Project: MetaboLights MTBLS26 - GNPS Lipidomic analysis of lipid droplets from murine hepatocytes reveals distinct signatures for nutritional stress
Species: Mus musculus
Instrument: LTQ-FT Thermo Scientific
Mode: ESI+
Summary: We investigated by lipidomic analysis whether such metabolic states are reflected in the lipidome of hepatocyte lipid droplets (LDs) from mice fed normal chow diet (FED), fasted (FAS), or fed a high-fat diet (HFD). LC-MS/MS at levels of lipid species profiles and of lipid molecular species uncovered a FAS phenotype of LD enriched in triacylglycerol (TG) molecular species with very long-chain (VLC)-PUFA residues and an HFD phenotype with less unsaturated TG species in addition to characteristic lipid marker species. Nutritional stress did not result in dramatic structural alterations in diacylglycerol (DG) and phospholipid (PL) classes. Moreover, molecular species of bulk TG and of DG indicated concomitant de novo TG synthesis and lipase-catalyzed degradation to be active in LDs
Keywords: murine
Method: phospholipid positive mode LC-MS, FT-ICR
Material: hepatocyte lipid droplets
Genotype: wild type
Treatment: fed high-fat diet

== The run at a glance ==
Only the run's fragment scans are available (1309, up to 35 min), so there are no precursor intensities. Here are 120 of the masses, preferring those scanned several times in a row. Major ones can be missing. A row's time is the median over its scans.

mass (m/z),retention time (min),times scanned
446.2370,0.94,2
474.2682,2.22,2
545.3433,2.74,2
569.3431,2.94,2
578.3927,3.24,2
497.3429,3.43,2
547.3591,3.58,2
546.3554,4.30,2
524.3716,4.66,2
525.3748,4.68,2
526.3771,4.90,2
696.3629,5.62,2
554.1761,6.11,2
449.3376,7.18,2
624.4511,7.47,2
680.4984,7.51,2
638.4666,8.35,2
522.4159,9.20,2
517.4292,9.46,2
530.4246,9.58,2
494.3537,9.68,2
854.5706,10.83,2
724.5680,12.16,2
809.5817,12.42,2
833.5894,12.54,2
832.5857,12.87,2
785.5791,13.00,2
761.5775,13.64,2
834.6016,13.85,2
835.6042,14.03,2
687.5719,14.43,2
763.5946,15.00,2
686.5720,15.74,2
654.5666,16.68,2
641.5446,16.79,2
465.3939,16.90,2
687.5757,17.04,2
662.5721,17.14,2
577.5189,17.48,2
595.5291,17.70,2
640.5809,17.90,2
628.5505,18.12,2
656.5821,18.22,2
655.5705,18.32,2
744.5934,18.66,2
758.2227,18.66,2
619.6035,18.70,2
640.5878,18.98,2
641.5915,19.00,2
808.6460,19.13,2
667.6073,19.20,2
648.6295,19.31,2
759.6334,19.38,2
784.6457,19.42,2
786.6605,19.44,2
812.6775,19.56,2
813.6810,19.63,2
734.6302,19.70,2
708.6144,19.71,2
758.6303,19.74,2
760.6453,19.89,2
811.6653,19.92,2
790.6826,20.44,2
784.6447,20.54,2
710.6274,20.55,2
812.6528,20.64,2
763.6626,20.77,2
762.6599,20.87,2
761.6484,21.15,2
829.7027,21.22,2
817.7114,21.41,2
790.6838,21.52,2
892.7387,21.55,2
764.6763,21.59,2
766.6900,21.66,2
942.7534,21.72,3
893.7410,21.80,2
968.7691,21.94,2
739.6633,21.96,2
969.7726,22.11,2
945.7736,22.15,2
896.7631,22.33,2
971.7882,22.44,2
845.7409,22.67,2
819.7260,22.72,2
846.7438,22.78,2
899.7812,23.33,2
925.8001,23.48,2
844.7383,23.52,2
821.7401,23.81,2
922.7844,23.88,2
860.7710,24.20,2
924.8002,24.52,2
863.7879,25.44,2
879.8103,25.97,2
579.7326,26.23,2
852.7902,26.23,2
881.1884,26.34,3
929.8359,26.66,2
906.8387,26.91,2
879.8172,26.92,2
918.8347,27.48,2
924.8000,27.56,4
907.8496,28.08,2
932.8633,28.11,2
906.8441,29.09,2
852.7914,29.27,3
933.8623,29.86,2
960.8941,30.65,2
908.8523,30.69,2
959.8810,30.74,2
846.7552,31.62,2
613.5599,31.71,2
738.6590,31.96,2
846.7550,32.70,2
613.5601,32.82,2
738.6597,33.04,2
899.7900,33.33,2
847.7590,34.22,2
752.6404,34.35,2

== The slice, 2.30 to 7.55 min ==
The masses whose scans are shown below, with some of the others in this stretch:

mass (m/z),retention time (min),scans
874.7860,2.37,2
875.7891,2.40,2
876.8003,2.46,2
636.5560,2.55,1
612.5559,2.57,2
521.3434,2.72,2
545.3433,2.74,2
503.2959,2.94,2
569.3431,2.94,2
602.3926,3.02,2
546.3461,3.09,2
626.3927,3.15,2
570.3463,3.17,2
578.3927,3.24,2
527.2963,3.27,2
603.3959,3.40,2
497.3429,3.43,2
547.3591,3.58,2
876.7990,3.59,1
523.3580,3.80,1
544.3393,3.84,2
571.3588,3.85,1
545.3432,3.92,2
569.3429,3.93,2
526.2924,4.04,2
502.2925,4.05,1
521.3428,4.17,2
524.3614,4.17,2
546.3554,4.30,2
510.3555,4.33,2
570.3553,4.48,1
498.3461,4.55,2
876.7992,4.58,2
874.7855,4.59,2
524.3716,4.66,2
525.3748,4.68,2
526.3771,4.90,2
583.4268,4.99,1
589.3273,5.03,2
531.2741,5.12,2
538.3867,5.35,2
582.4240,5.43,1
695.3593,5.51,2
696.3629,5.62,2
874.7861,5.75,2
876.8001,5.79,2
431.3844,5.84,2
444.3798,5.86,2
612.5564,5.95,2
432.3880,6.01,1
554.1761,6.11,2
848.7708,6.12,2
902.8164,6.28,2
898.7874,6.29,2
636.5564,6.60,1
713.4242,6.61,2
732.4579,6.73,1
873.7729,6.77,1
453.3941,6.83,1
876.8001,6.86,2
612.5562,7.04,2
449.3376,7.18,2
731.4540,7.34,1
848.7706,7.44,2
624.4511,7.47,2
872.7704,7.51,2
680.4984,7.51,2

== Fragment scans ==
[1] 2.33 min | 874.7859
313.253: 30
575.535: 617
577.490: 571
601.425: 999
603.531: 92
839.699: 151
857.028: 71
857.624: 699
Best ion formula, uncertain: C55H104NO6+. Some main peaks are unassigned, so the spectrum may be mixed.

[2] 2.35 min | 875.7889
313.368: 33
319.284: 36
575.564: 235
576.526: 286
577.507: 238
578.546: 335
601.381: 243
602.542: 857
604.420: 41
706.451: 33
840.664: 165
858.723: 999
Best ion formula, uncertain: C55H104NO6+. What was isolated is the M+1 isotope of that ion.

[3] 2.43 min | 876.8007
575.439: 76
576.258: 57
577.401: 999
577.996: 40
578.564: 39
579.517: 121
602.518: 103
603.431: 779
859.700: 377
Best ion formula, uncertain: C55H106NO6+. Some main peaks are unassigned, so the spectrum may be mixed.

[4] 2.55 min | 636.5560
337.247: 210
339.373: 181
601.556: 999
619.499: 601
Best ion formula, uncertain: C39H74NO5+. This scan alone may not settle the call. Some main peaks are unassigned, so the spectrum may be mixed.

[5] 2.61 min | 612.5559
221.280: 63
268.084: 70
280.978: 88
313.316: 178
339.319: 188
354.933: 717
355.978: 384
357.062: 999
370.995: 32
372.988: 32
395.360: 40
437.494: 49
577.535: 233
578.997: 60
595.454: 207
Best ion formula, uncertain: C37H74NO5+. This scan alone may not settle the call. Some main peaks are unassigned, so the spectrum may be mixed.

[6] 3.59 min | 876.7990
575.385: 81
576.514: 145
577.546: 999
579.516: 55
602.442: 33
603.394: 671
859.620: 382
Best ion formula, uncertain: C55H106NO6+.
Peaks: 576.514 = C33H70NO6+

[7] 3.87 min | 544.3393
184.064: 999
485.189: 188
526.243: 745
Best ion formula, uncertain: C28H51NO7P+. This scan alone may not settle the call.

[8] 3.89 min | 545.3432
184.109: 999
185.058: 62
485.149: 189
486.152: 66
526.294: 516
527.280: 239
Best ion formula, uncertain: C28H51NO7P+. What was isolated is the M+1 isotope of that ion.

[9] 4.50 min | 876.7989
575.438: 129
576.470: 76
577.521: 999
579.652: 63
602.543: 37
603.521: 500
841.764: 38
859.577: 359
Best ion formula, uncertain: C55H106NO6+.
Peaks: 577.521 = C37H69O4+

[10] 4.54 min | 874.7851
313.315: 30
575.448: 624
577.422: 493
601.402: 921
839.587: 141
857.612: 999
Best ion formula, uncertain: C55H104NO6+. Some main peaks are unassigned, so the spectrum may be mixed.

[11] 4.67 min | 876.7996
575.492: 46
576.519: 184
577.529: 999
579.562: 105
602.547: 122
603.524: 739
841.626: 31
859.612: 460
The ion is C55H106NO6+.

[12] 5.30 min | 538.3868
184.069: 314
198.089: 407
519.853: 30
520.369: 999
Best ion formula, uncertain: C27H57NO7P+.

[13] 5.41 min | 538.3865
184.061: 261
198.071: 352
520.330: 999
Best ion formula, uncertain: C27H57NO7P+. This scan alone may not settle the call. Some main peaks are unassigned, so the spectrum may be mixed.

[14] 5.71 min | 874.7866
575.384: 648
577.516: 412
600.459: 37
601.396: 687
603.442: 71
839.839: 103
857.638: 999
Best ion formula, uncertain: C55H104NO6+. Some main peaks are unassigned, so the spectrum may be mixed.

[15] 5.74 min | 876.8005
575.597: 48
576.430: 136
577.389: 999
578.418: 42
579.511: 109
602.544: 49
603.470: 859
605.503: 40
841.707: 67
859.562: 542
Best ion formula, uncertain: C55H106NO6+. This scan alone may not settle the call. Some main peaks are unassigned, so the spectrum may be mixed.

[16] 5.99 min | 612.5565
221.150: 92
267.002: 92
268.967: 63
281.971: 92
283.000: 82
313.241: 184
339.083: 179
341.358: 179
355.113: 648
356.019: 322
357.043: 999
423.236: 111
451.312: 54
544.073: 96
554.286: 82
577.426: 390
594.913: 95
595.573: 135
Best ion formula, uncertain: C37H74NO5+. Some main peaks are unassigned, so the spectrum may be mixed.

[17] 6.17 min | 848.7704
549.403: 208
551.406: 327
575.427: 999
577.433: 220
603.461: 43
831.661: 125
Best ion formula, uncertain: C53H102NO6+. Some main peaks are unassigned, so the spectrum may be mixed.

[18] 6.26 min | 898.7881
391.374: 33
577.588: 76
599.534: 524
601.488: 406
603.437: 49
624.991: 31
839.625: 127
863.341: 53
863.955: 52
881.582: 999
Best ion formula, uncertain: C55H105NNaO6+. This ion alone may not settle the call. Some main peaks are unassigned, so the spectrum may be mixed.

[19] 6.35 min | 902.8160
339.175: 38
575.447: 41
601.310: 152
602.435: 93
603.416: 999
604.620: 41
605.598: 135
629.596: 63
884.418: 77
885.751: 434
Best ion formula, uncertain: C57H108NO6+. Some main peaks are unassigned, so the spectrum may be mixed.

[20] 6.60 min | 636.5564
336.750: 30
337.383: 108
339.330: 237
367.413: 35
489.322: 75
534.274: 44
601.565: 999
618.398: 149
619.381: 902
Best ion formula, uncertain: C39H74NO5+. This scan alone may not settle the call. Some main peaks are unassigned, so the spectrum may be mixed.

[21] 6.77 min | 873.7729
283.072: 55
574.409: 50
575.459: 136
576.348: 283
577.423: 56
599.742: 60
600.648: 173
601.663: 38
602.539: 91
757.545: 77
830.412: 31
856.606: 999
Best ion formula, uncertain: C55H102NO6+. What was isolated is the M+1 isotope of that ion.

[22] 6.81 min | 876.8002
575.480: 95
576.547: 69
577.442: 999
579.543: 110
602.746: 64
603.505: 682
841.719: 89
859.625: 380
Best ion formula, uncertain: C55H106NO6+. Some main peaks are unassigned, so the spectrum may be mixed.

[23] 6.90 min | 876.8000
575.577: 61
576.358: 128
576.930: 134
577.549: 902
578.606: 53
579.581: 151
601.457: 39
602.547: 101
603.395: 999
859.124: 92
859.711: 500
Best ion formula, uncertain: C55H106NO6+. This scan alone may not settle the call. Some main peaks are unassigned, so the spectrum may be mixed.

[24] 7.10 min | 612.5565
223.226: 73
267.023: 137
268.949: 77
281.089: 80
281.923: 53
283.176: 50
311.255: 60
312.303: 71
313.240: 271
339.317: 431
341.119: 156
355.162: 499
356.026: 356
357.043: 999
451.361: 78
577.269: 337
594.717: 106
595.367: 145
Best ion formula, uncertain: C37H74NO5+. Some main peaks are unassigned, so the spectrum may be mixed.

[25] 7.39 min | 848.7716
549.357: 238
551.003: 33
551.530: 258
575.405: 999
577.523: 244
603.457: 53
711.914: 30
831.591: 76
Best ion formula, uncertain: C53H102NO6+. Some main peaks are unassigned, so the spectrum may be mixed.

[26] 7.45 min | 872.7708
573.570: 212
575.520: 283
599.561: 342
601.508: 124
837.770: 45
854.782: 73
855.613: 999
Best ion formula, uncertain: C55H102NO6+. This scan alone may not settle the call. Some main peaks are unassigned, so the spectrum may be mixed.

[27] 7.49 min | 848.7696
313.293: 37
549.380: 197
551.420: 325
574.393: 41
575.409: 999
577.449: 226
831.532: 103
The ion is C53H102NO6+. This scan alone may not settle the call. Some main peaks are unassigned, so the spectrum may be mixed.

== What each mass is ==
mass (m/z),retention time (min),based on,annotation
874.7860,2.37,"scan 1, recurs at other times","tentatively C55H104NO6+ (the spectrum may be mixed) (perhaps background, or a peak's tail)"
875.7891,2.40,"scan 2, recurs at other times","perhaps an isotope peak of C55H104NO6+ (perhaps background, or a peak's tail)"
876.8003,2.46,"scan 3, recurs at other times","tentatively C55H106NO6+ (the spectrum may be mixed) (perhaps background, or a peak's tail)"
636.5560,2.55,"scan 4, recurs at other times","tentatively C39H74NO5+ (the spectrum may be mixed) (perhaps background, or a peak's tail)"
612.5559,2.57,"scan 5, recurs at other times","tentatively C37H74NO5+ (the spectrum may be mixed) (perhaps background, or a peak's tail)"
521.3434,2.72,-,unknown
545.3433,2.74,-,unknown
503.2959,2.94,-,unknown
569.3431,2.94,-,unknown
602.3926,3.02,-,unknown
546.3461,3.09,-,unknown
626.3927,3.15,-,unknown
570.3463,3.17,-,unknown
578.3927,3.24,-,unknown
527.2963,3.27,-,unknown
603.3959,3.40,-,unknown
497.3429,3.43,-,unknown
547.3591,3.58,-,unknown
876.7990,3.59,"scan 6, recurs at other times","tentatively C55H106NO6+ (perhaps background, or a peak's tail)"
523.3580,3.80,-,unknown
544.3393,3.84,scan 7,tentatively C28H51NO7P+
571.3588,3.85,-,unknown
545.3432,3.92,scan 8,perhaps an isotope peak of C28H51NO7P+
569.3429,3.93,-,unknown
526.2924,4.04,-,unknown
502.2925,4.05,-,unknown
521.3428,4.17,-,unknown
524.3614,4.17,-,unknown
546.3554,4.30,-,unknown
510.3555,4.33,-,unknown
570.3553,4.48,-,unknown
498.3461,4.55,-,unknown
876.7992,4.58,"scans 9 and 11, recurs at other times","tentatively C55H106NO6+ (perhaps background, or a peak's tail)"
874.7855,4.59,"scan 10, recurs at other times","tentatively C55H104NO6+ (the spectrum may be mixed) (perhaps background, or a peak's tail)"
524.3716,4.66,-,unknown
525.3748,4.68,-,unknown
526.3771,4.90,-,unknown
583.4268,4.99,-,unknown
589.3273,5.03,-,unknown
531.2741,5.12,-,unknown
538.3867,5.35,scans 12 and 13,tentatively C27H57NO7P+
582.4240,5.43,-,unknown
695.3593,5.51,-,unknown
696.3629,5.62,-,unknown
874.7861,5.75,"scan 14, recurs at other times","tentatively C55H104NO6+ (the spectrum may be mixed) (perhaps background, or a peak's tail)"
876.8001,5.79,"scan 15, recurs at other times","tentatively C55H106NO6+ (the spectrum may be mixed) (perhaps background, or a peak's tail)"
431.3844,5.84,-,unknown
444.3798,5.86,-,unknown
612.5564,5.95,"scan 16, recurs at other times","tentatively C37H74NO5+ (the spectrum may be mixed) (perhaps background, or a peak's tail)"
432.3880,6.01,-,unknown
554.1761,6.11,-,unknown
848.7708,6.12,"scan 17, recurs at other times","tentatively C53H102NO6+ (the spectrum may be mixed) (perhaps background, or a peak's tail)"
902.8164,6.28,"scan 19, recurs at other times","tentatively C57H108NO6+ (the spectrum may be mixed) (perhaps background, or a peak's tail)"
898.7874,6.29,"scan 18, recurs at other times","tentatively C55H105NNaO6+ (the spectrum may be mixed) (perhaps background, or a peak's tail)"
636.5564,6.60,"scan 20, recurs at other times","tentatively C39H74NO5+ (the spectrum may be mixed) (perhaps background, or a peak's tail)"
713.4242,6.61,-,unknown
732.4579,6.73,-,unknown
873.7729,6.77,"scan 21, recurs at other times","perhaps an isotope peak of C55H102NO6+ (perhaps background, or a peak's tail)"
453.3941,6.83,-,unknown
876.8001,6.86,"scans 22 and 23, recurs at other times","tentatively C55H106NO6+ (the spectrum may be mixed) (perhaps background, or a peak's tail)"
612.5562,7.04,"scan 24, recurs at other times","tentatively C37H74NO5+ (the spectrum may be mixed) (perhaps background, or a peak's tail)"
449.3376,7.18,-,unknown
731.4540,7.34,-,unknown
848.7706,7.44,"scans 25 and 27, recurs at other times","tentatively C53H102NO6+ (the spectrum may be mixed) (perhaps background, or a peak's tail)"
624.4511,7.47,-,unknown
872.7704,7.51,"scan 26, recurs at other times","tentatively C55H102NO6+ (the spectrum may be mixed) (perhaps background, or a peak's tail)"
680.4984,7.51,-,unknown